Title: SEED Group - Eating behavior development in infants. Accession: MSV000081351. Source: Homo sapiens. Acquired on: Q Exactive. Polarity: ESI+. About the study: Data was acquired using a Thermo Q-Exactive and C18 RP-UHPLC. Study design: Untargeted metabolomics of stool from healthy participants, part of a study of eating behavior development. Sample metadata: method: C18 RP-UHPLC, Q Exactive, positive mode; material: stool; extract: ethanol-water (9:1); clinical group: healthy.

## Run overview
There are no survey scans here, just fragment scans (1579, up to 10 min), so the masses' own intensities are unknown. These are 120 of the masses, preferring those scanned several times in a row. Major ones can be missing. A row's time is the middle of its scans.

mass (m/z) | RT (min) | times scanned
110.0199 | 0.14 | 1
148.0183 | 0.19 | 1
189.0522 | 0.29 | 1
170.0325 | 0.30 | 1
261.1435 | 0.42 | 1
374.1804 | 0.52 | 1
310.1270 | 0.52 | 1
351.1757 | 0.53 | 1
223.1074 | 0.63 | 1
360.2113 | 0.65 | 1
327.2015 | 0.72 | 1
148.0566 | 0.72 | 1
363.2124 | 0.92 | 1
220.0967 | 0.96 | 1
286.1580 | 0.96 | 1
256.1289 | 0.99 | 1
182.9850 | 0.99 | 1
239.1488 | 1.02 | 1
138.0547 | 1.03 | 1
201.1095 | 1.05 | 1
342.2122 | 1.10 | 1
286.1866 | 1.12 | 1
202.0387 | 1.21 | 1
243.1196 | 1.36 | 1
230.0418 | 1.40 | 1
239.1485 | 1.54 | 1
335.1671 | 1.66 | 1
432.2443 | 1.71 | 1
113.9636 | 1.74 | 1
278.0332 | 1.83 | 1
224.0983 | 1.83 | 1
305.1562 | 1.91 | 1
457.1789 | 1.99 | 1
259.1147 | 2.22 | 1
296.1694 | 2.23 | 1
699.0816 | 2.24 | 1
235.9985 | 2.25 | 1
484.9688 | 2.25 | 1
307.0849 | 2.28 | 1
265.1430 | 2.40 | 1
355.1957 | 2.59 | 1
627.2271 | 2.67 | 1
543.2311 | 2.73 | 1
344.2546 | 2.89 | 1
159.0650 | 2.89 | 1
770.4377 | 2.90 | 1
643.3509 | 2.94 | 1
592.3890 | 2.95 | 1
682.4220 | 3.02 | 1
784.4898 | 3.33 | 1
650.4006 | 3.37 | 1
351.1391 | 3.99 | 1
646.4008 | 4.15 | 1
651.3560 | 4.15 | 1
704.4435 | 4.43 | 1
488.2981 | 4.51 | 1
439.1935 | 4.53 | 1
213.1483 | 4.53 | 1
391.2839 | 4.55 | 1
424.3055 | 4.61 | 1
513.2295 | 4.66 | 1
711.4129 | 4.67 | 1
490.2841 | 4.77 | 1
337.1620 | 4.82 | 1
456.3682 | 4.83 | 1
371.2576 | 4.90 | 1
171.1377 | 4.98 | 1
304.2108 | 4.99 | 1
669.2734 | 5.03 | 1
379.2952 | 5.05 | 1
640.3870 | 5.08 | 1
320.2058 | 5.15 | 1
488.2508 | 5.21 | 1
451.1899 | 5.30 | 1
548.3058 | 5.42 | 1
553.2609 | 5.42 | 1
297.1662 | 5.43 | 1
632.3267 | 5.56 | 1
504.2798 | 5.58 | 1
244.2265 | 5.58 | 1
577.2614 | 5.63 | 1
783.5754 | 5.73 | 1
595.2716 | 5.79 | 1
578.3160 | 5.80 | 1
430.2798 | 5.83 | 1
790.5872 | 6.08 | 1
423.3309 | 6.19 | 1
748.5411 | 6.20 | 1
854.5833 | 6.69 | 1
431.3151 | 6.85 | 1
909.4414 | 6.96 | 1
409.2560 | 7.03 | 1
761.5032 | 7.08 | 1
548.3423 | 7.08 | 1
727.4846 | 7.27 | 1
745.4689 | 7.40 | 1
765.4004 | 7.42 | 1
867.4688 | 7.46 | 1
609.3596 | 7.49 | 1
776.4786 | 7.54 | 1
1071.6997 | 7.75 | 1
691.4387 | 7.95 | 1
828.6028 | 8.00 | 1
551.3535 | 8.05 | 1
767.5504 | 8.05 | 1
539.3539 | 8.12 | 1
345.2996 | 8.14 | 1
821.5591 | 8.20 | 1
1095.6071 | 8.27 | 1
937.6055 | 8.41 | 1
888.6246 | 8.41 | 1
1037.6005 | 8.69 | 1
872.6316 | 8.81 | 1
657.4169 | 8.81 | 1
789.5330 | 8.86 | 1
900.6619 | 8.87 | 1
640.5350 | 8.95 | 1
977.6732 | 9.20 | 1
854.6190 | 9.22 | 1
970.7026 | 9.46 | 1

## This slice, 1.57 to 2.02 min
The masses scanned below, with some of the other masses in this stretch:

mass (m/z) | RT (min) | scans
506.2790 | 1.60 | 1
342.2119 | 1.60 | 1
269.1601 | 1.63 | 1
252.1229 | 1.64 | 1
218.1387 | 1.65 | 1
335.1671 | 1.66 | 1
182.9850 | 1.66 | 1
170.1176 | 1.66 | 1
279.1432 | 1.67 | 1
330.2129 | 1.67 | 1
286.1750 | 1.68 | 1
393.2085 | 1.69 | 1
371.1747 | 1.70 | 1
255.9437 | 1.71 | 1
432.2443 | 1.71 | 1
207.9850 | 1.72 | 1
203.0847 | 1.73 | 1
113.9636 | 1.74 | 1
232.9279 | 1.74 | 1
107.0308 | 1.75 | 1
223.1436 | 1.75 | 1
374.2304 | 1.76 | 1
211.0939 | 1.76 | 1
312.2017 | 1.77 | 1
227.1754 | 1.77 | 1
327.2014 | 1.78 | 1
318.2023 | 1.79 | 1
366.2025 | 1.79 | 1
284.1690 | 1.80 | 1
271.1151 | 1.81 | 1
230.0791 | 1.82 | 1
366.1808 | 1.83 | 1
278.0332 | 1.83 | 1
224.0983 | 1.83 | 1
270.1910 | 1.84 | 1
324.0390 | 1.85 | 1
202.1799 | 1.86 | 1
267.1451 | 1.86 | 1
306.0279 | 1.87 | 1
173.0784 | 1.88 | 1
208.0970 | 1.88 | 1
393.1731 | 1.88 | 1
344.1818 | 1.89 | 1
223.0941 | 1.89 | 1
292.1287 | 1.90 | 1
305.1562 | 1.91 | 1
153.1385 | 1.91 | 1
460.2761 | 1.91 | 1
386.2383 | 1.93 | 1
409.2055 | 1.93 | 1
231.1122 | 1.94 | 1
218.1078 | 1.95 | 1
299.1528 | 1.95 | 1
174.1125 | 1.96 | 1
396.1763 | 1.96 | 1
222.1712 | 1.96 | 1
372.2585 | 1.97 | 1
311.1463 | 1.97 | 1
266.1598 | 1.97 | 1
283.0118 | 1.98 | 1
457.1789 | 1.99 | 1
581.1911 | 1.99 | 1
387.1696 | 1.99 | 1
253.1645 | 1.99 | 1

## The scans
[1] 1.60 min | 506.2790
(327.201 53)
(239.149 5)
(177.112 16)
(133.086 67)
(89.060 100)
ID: C20H44NO13+; most likely C20H40O13 as [M+NH4]+. No structure assigned. (p = 0.96). Likely class: Organooxygen compounds.
Assigned peaks: 89.060 C4H9O2+; 177.112 C8H17O4+; 239.149 C10H23O6+; 327.201 C14H31O8+ (C6H13NO5 lost)
Possible structures for C20H40O13 [M+NH4]+ (probability): OCCOCCOCCOCCOCCOCCOCCOC1OC(CO)C(O)C(O)C1O (in silico): 0.20; something else: 0.80

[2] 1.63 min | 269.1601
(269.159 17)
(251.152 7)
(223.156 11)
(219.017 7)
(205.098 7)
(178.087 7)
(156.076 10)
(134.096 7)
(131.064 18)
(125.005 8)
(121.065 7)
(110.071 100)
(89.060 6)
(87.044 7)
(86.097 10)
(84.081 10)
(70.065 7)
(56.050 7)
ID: [M+H]+ of C12H20N4O3. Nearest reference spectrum Histidinyl-Isoleucine, C(=O)(NC(C(=O)O)C(C)CC)C(N)Cc1cnc[nH]1; the fit is partial, so an isomer is as likely. The spectrum does not separate it from Histidinyl-Leucine (CC(C)CC(NC(=O)C(N)Cc1c[nH]cn1)C(=O)O). Class: Organic acids and derivatives > Carboxylic acids and derivatives.
Assigned peaks: 70.065 C4H8N+ (C8H13N3O3 lost); 84.081 C5H10N+ (C7H11N3O3 lost); 86.097 C5H12N+ (C7H9N3O3 lost); 110.071 C5H8N3+ (C7H13NO3 lost); 156.076 C6H10N3O2+ (C6H11NO lost); 223.156 C11H19N4O+ (CH2O2 lost); 269.159 C12H21N4O3+ precursor

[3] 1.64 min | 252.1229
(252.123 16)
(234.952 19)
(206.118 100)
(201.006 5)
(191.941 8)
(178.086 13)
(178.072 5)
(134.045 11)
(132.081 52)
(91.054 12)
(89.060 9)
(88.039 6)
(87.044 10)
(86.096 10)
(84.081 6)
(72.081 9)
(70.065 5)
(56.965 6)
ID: C13H18NO4+; most likely C13H17NO4 as [M+H]+. No structure assigned. (p = 0.97). Likely class: Carboxylic acids and derivatives.
Assigned peaks: 70.065 C4H8N+ (C9H10O4 lost); 72.081 C4H10N+ (C9H8O4 lost); 84.081 C5H10N+ (C8H8O4 lost); 86.096 C5H12N+ (C8H6O4 lost); 87.044 C4H7O2+ (C9H11NO2 lost); 88.039 C3H6NO2+ (C10H12O2 lost); 89.060 C4H9O2+ (C9H9NO2 lost); 91.054 C7H7+ (C6H11NO4 lost); 132.081 C9H10N+ (C4H8O4 lost); 134.045 C4H8NO4+ (C9H10 lost); 178.086 C10H12NO2+ (C3H6O2 lost); 206.118 C12H16NO2+ (CH2O2 lost); 252.123 C13H18NO4+ precursor

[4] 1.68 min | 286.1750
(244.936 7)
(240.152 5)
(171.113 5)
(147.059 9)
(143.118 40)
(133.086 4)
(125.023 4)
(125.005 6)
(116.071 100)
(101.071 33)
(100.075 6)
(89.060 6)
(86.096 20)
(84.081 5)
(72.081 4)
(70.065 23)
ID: C13H24N3O4+; most likely C13H23N3O4 as [M+H]+. No structure assigned. (p = 0.92). Likely class: Carboxylic acids and derivatives.
Assigned peaks: 70.065 C4H8N+; 72.081 C4H10N+; 84.081 C5H10N+; 86.096 C5H12N+; 89.060 C4H9O2+ (C9H15N3O2 lost); 100.075 C5H10NO+ (C8H14N2O3 lost); 101.071 C4H9N2O+ (C9H15NO3 lost); 116.071 C5H10NO2+ (C8H14N2O2 lost); 125.023 C6H5O3+ (C7H19N3O lost); 143.118 C7H15N2O+ (C6H9NO3 lost); 171.113 C8H15N2O2+ (C5H9NO2 lost)
Possible structures for C13H23N3O4 [M+H]+ (probability): Gly-Ile-Pro, CCC(C)C(NC(=O)CN)C(=O)N1CCCC1C(=O)O: 0.46; Gly-Leu-Pro, CC(C)CC(NC(=O)CN)C(=O)N1CCCC1C(=O)O: 0.04; something else: 0.50

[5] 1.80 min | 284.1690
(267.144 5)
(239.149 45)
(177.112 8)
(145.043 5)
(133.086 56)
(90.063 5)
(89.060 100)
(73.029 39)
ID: C11H26NO7+; most likely C11H22O7 as [M+NH4]+. No structure assigned. (p = 0.92). Likely class: Carboxylic acids and derivatives.
Assigned peaks: 73.029 C3H5O2+; 89.060 C4H9O2+ (C7H17NO5 lost); 177.112 C8H17O4+ (C3H9NO3 lost); 239.149 C10H23O6+ (CH3NO lost); 267.144 C11H23O7+ (NH3 lost)
Possible structures for C11H22O7 [M+NH4]+ (probability): O=COCCOCCOCCOCCOCCO (in silico): 0.21; something else: 0.79

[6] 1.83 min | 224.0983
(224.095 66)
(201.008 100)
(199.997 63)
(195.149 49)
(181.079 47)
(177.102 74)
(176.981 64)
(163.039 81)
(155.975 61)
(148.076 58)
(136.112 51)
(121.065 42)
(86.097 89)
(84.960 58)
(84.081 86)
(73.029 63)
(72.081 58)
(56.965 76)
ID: Not annotated.

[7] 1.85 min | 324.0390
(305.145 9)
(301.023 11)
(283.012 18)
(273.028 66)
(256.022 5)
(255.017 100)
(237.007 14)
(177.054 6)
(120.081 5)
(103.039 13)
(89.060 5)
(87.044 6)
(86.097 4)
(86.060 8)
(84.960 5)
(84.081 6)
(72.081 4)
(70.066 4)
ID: Reads as metal adduct ion. (p = 0.57)

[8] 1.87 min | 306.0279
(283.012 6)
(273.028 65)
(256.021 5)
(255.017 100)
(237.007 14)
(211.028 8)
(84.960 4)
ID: Reads as metal adduct ion. (p = 0.68)

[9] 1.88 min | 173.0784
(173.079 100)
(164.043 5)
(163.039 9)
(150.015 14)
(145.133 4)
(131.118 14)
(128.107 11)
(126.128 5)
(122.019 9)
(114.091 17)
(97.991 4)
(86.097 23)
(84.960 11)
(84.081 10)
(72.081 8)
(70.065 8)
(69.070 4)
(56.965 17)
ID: Fragments with one fitting formula: 70.065 C4H8N+. Commonly read as 70.065 (proline immonium), though other structures fit.

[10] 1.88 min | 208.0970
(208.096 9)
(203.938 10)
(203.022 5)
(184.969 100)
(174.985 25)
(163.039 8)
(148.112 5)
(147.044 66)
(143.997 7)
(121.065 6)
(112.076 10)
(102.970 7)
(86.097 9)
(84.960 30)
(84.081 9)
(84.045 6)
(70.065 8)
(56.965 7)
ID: Ion formula probably C11H14NO3+. Some main peaks are unassigned, so the spectrum may be mixed.

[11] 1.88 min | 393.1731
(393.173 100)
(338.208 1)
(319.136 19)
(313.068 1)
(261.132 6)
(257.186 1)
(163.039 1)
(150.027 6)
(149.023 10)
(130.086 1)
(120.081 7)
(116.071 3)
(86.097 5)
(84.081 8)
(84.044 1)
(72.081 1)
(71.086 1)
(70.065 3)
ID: Neutral losses: C5H8O4 to 261.132. Fragments with one fitting formula: 130.086 C6H12NO2+, 120.081 C8H10N+, 116.071 C5H10NO2+, 86.097 C5H12N+, 84.081 C5H10N+, 84.044 C4H6NO+, 72.081 C4H10N+, 71.086 C5H11+, 70.065 C4H8N+. Commonly read as 120.081 (phenylalanine immonium), 86.097 (leucine or isoleucine immonium), 84.081 (lysine or pipecolate immonium), though other structures fit.

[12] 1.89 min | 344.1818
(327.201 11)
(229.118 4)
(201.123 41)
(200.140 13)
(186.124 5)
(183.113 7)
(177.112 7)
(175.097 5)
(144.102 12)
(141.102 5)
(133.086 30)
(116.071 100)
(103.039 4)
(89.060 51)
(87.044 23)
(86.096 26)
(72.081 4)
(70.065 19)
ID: C15H26N3O6+; most likely C15H25N3O6 as [M+H]+. No structure assigned. (p = 0.99). Likely class: Carboxylic acids and derivatives.
Assigned peaks: 70.065 C4H8N+; 72.081 C4H10N+; 86.096 C5H12N+; 87.044 C4H7O2+; 89.060 C4H9O2+; 103.039 C4H7O3+; 116.071 C5H10NO2+; 141.102 C7H13N2O+; 144.102 C7H14NO2+; 175.097 C8H15O4+ (C7H11N3O2 lost); 177.112 C8H17O4+ (C7H9N3O2 lost); 183.113 C9H15N2O2+ (C6H11NO4 lost); 186.124 C8H16N3O2+ (C7H10O4 lost); 200.140 C9H18N3O2+ (C6H8O4 lost); 201.123 C9H17N2O3+ (C6H9NO3 lost); 229.118 C10H17N2O4+ (C5H9NO2 lost)
Possible structures for C15H25N3O6 [M+H]+ (probability): Asp-Leu-Pro, CC(C)CC(NC(=O)C(N)CC(=O)O)C(=O)N1CCCC1C(=O)O: 0.06; Asp-Ile-Pro, CCC(C)C(NC(=O)C(N)CC(=O)O)C(=O)N1CCCC1C(=O)O: 0.05; something else: 0.89

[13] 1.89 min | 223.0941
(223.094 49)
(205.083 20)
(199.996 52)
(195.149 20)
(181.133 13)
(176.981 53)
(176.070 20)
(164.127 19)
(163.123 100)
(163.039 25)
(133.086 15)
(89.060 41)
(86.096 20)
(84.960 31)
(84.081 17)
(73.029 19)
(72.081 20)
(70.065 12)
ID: Neutral losses: H2O to 205.083. Fragments with one fitting formula: 89.060 C4H9O2+, 86.096 C5H12N+, 84.081 C5H10N+, 73.029 C3H5O2+, 72.081 C4H10N+, 70.065 C4H8N+. Commonly read as 89.060 (polyethylene glycol unit), 86.096 (leucine or isoleucine immonium), 84.081 (lysine or pipecolate immonium), though other structures fit.

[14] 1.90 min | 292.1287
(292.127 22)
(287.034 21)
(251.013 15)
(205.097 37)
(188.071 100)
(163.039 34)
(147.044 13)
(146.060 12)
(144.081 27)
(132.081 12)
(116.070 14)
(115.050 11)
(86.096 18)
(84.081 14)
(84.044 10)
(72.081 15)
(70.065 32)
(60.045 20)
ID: [M+H]+ of C14H17N3O4; a weak lead is NC(CO)C(=O)NC(Cc1c[nH]c2ccccc12)C(=O)O or something close to it. (p = 0.68). Likely class: Carboxylic acids and derivatives.
Assigned peaks: 60.045 C2H6NO+; 70.065 C4H8N+; 72.081 C4H10N+; 84.044 C4H6NO+; 84.081 C5H10N+; 86.096 C5H12N+; 115.050 C4H7N2O2+ (C10H11NO2 lost); 116.070 C5H10NO2+ (C9H8N2O2 lost); 132.081 C9H10N+ (C5H8N2O4 lost); 144.081 C10H10N+ (C4H8N2O4 lost); 146.060 C9H8NO+ (C5H10N2O3 lost); 147.044 C9H7O2+ (C5H11N3O2 lost); 163.039 C9H7O3+ (C5H11N3O lost); 188.071 C11H10NO2+ (C3H8N2O2 lost); 205.097 C11H13N2O2+ (C3H5NO2 lost); 292.127 C14H18N3O4+ precursor

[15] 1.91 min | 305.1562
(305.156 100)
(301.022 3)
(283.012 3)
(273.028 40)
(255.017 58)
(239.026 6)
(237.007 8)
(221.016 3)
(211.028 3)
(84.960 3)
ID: Ion formula probably C12H26NaO7+. This ion alone may not settle the call.

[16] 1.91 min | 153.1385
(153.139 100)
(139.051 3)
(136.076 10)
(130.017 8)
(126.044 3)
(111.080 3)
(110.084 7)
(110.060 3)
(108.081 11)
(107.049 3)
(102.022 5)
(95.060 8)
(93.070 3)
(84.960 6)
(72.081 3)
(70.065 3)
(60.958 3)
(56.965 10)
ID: Ion formula probably C9H17N2+.

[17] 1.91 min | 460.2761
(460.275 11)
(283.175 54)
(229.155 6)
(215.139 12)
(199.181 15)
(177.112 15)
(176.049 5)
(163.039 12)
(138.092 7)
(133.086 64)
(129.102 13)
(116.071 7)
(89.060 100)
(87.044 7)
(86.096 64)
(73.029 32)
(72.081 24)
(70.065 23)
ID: Ion formula C19H42NO11+; adduct and structure open. (p = 0.92). Likely class: Carboxylic acids and derivatives. A better scan would help confirm this.
Assigned peaks: 73.029 C3H5O2+; 87.044 C4H7O2+; 89.060 C4H9O2+; 163.039 C9H7O3+; 177.112 C8H17O4+; 283.175 C12H27O7+ (C7H15NO4 lost); 460.275 C19H42NO11+ precursor

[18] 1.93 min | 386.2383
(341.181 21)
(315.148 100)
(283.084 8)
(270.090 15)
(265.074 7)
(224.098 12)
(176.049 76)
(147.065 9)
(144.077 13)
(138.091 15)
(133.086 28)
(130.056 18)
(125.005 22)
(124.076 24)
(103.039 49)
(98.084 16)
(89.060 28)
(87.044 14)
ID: Ion formula C16H36NO9+; adduct and structure open. A better scan would help confirm this.

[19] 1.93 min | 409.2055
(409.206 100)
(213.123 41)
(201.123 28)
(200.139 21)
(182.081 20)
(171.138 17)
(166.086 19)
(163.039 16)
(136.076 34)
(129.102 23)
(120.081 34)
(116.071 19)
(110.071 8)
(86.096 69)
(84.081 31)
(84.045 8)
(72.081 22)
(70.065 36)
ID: Ion formula probably C19H29N4O6+. A better scan would help confirm this. (p = 0.66).
Assigned peaks: 70.065 C4H8N+; 72.081 C4H10N+; 84.045 C4H6NO+; 84.081 C5H10N+; 86.096 C5H12N+; 110.071 C5H8N3+; 116.071 C5H10NO2+; 120.081 C8H10N+; 129.102 C6H13N2O+; 136.076 C8H10NO+; 163.039 C9H7O3+; 166.086 C9H12NO2+; 171.138 C10H19O2+; 182.081 C9H12NO3+; 200.139 C9H18N3O2+; 201.123 C9H17N2O3+; 213.123 C10H17N2O3+ (C9H12N2O3 lost); 409.206 C19H29N4O6+ precursor
Possible structures for C19H28N4O6 [M+H]+ (probability): Asn-Ile-Tyr, CCC(C)C(NC(=O)C(N)CC(N)=O)C(=O)NC(Cc1ccc(O)cc1)C(=O)O: 0.11; Asn-Leu-Tyr, CC(C)CC(NC(=O)C(N)CC(N)=O)C(=O)NC(Cc1ccc(O)cc1)C(=O)O: 0.03; something else: 0.86

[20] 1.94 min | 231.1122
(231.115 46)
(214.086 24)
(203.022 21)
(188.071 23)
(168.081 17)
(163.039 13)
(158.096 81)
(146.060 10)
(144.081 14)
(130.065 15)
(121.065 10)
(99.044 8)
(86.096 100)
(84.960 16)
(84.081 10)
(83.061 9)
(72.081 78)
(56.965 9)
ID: Likely Tetrahydroharman-3-carboxylic acid, CC1NC(C(=O)O)Cc2c1[nH]c1ccccc21 (C13H14N2O2, [M+H]+). (p = 0.87).
Assigned peaks: 72.081 C4H10N+ (C9H5NO2 lost); 83.061 C4H7N2+ (C9H8O2 lost); 84.081 C5H10N+ (C8H5NO2 lost); 99.044 C5H7O2+ (C8H8N2 lost); 121.065 C8H9O+ (C5H6N2O lost); 130.065 C9H8N+ indolylmethyl (quinolinium); 144.081 C10H10N+ (C3H5NO2 lost); 146.060 C9H8NO+ (C4H7NO lost); 158.096 C11H12N+ (C2H3NO2 lost); 168.081 C12H10N+ (CH5NO2 lost); 188.071 C11H10NO2+ (C2H5N lost); 214.086 C13H12NO2+ (NH3 lost); 231.115 C13H15N2O2+ precursor
Possible structures for C13H14N2O2 [M+H]+ (probability): Tetrahydroharman-3-carboxylic acid, CC1NC(C(=O)O)Cc2c1[nH]c1ccccc21: 0.87; something else: 0.13

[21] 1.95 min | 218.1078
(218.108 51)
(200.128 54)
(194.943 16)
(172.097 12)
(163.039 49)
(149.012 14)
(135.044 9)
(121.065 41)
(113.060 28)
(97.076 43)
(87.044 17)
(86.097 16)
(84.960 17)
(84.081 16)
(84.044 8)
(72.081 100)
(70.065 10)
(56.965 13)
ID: Fragments with one fitting formula: 97.076 C5H9N2+.

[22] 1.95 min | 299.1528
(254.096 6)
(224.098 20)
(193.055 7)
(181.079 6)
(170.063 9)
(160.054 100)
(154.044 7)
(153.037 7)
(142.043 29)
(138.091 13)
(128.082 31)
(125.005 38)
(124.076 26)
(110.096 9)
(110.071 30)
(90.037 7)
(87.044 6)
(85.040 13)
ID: C13H23N4O2S+; most likely C13H22N4O2S as [M+H]+. No structure assigned. (p = 0.91). Likely class: Organonitrogen compounds.
Assigned peaks: 85.040 C3H5N2O+; 87.044 C4H7O2+; 90.037 C3H8NS+; 110.071 C5H8N3+ (C8H15NO2S lost); 110.096 C7H12N+ (C6H11N3O2S lost); 124.076 C7H10NO+ (C6H13N3OS lost); 125.005 C6H5OS+ (C7H18N4O lost); 128.082 C5H10N3O+ (C8H13NOS lost); 138.091 C8H12NO+ (C5H11N3OS lost); 142.043 C5H8N3S+ (C8H15NO2 lost); 153.037 C8H9OS+ (C5H14N4O lost); 154.044 C6H8N3S+ (C7H15NO2 lost); 160.054 C5H10N3OS+ (C8H13NO lost); 170.063 C8H12NOS+ (C5H11N3O lost); 181.079 C9H13N2S+ (C4H10N2O2 lost); 224.098 C11H16N2OS+•; 254.096 C11H16N3O2S+ (C2H7N lost)

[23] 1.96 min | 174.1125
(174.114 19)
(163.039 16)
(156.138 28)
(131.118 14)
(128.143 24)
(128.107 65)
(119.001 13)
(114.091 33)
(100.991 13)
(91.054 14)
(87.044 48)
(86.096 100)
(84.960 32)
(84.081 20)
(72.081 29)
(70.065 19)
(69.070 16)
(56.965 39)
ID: C8H16NO3+; most likely C8H15NO3 as [M+H]+. No structure assigned. (p = 0.93). Likely class: Carboxylic acids and derivatives.
Assigned peaks: 69.070 C5H9+ (C3H7NO3 lost); 70.065 C4H8N+ (C4H8O3 lost); 72.081 C4H10N+ (C4H6O3 lost); 84.081 C5H10N+ (C3H6O3 lost); 86.096 C5H12N+ (C3H4O3 lost); 87.044 C4H7O2+ (C4H9NO lost); 91.054 C7H7+; 114.091 C6H12NO+ (C2H4O2 lost); 128.107 C7H14NO+ (CH2O2 lost); 174.114 C8H16NO3+ precursor
Possible structures for C8H15NO3 [M+H]+ (probability): N-acetyl-l-leucine, CC(=O)NC(CC(C)C)C(=O)O: 0.14; N-Acetyl-allo-isoleucine, CCC(C)C(NC(C)=O)C(=O)O: 0.09; N-acetyl-d-norleucine, CCCCC(NC(C)=O)C(=O)O: 0.08; something else: 0.69

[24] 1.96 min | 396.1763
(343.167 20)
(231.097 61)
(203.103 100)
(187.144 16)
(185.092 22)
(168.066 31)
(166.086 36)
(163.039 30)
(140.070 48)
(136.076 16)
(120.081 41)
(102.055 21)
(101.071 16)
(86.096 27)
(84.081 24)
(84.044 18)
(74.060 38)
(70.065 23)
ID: [M+H]+ of C18H25N3O7; a weak lead is Thr-Glu-Phe, CC(O)C(N)C(=O)NC(CCC(=O)O)C(=O)NC(Cc1ccccc1)C(=O)O or something close to it. (p = 0.66). Likely class: Carboxylic acids and derivatives.
Assigned peaks: 70.065 C4H8N+; 74.060 C3H8NO+; 84.044 C4H6NO+; 84.081 C5H10N+; 86.096 C5H12N+; 101.071 C4H9N2O+; 102.055 C4H8NO2+; 120.081 C8H10N+; 136.076 C8H10NO+; 140.070 C7H10NO2+; 163.039 C9H7O3+; 166.086 C9H12NO2+; 168.066 C8H10NO3+; 185.092 C8H13N2O3+; 187.144 C9H19N2O2+; 203.103 C8H15N2O4+ (C10H11NO3 lost); 231.097 C9H15N2O5+ (C9H11NO2 lost)

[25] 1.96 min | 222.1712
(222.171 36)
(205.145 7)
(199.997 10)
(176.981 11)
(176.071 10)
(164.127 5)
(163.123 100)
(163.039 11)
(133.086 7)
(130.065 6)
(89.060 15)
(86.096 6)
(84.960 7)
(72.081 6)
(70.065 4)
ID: Ion formula probably C11H20N5+. (p = 0.56).
Assigned peaks: 70.065 C4H8N+ (C7H12N4 lost); 72.081 C4H10N+ (C7H10N4 lost); 86.096 C5H12N+ (C6H8N4 lost); 163.123 C10H15N2+ (CH5N3 lost); 205.145 C11H17N4+ (NH3 lost); 222.171 C11H20N5+ precursor

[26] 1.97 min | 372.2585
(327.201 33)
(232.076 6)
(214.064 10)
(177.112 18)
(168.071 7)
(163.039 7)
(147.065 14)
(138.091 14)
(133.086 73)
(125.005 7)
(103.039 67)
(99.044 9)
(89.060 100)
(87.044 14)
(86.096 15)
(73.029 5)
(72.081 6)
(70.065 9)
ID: C16H38NO8+; most likely C16H34O8 as [M+NH4]+. No structure assigned. (p = 0.80).
Assigned peaks: 73.029 C3H5O2+; 87.044 C4H7O2+; 89.060 C4H9O2+; 99.044 C5H7O2+; 103.039 C4H7O3+; 147.065 C6H11O4+; 177.112 C8H17O4+; 327.201 C14H31O8+ (C2H7N lost)
Possible structures for C16H34O8 [M+NH4]+ (probability): CCOCCOCCOCCOCCOCCOCCOCCO: 0.13; something else: 0.87

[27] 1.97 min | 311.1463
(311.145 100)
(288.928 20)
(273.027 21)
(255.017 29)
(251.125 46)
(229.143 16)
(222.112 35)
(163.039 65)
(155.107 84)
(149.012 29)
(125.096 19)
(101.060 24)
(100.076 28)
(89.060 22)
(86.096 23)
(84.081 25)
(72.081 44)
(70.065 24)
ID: Neutral losses: C2H4O2 to 251.125. Fragments with one fitting formula: 155.107 C9H15O2+, 101.060 C5H9O2+, 89.060 C4H9O2+, 86.096 C5H12N+, 84.081 C5H10N+, 72.081 C4H10N+, 70.065 C4H8N+. Commonly read as 89.060 (polyethylene glycol unit), 86.096 (leucine or isoleucine immonium), 84.081 (lysine or pipecolate immonium), though other structures fit.

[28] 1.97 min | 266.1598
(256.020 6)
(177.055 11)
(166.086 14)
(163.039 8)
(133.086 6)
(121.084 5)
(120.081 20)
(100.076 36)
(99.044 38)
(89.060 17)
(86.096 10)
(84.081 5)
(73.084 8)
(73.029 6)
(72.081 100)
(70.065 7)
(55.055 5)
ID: Ion formula probably C11H24NO6+. This ion alone may not settle the call. (p = 0.76).
Assigned peaks: 55.055 C4H7+; 70.065 C4H8N+ (C7H16O6 lost); 72.081 C4H10N+ (C7H14O6 lost); 73.029 C3H5O2+ (C8H19NO4 lost); 84.081 C5H10N+ (C6H14O6 lost); 86.096 C5H12N+ (C6H12O6 lost); 89.060 C4H9O2+ (C7H15NO4 lost); 99.044 C5H7O2+; 100.076 C5H10NO+ (C6H14O5 lost); 120.081 C8H10N+; 166.086 C9H12NO2+

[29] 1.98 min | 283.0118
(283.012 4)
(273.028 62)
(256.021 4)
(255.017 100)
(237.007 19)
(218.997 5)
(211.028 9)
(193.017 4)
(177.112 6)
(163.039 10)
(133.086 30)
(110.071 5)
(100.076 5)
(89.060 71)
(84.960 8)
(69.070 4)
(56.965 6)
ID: Neutral losses: CO to 255.017, CH2O2 to 237.007. Fragments with one fitting formula: 89.060 C4H9O2+. Commonly read as 89.060 (polyethylene glycol unit), though other structures fit.

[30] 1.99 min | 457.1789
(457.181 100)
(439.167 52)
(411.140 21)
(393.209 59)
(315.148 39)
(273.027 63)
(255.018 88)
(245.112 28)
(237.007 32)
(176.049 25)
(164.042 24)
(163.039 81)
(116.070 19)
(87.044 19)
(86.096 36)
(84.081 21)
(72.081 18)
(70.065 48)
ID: Fragments with one fitting formula: 116.070 C5H10NO2+, 87.044 C4H7O2+, 86.096 C5H12N+, 84.081 C5H10N+, 72.081 C4H10N+, 70.065 C4H8N+. Commonly read as 86.096 (leucine or isoleucine immonium), 84.081 (lysine or pipecolate immonium), 70.065 (proline immonium), though other structures fit.

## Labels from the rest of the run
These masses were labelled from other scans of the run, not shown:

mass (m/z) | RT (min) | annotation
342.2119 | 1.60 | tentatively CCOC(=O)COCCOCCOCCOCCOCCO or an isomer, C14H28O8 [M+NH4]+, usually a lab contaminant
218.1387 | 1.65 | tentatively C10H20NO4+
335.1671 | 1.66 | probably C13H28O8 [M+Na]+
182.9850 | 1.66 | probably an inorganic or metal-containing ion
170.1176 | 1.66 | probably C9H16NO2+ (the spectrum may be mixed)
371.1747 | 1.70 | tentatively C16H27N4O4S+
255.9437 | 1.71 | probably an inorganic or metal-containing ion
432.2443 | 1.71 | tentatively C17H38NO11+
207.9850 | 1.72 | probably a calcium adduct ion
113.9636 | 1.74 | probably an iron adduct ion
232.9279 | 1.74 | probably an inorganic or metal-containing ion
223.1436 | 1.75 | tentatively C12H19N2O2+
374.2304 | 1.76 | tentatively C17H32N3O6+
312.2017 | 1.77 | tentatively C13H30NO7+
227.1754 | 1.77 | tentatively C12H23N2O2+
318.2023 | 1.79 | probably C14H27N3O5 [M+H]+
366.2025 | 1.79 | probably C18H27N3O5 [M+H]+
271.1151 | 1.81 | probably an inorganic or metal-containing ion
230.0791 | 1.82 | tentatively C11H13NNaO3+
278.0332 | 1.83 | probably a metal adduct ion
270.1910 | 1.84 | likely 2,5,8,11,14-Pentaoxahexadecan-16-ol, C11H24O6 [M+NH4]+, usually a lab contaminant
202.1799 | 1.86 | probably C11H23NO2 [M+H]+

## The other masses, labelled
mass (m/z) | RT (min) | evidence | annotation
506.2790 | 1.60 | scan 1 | probably C20H40O13 [M+NH4]+
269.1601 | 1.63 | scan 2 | tentatively Histidinyl-Isoleucine or an isomer, C12H20N4O3 [M+H]+
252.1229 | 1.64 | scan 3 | probably C13H17NO4 [M+H]+
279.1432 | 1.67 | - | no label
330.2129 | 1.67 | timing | probably [M+NH4]+ of the molecule that gives 335.1671 (C13H28O8)
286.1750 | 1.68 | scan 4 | probably C13H23N3O4 [M+H]+
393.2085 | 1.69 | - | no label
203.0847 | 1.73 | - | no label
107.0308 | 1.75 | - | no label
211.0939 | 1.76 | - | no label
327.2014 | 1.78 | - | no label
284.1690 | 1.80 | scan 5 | probably C11H22O7 [M+NH4]+
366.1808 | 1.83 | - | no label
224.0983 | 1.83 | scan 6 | no label
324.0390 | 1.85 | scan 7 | probably a metal adduct ion
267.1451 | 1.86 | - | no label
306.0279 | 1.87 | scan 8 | probably a metal adduct ion
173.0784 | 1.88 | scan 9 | no label
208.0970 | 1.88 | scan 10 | tentatively C11H14NO3+ (the spectrum may be mixed)
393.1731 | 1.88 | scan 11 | no label
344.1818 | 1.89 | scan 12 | probably C15H25N3O6 [M+H]+
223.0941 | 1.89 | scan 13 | no label
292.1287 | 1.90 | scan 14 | tentatively NC(CO)C(=O)NC(Cc1c[nH]c2ccccc12)C(=O)O or an isomer, C14H17N3O4 [M+H]+
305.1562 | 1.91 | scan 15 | tentatively C12H26NaO7+
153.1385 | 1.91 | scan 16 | tentatively C9H17N2+
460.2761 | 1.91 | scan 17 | probably C19H42NO11+
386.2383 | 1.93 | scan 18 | probably C16H36NO9+
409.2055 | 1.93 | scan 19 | tentatively C19H29N4O6+
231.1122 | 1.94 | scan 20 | likely Tetrahydroharman-3-carboxylic acid, C13H14N2O2 [M+H]+
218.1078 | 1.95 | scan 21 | no label
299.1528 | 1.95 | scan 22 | probably C13H22N4O2S [M+H]+
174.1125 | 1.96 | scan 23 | probably C8H15NO3 [M+H]+
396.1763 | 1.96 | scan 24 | tentatively Thr-Glu-Phe or an isomer, C18H25N3O7 [M+H]+
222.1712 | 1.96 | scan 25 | tentatively C11H20N5+
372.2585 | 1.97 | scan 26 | probably C16H34O8 [M+NH4]+
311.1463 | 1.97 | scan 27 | no label
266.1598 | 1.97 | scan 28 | tentatively C11H24NO6+
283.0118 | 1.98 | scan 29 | no label
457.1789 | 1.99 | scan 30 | no label
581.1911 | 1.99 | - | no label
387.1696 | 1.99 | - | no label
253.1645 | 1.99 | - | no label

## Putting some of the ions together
- At 1.66 min, 2 masses probably come from one molecule, C13H28O8: 335.1671 [M+Na]+ and 330.2129 [M+NH4]+.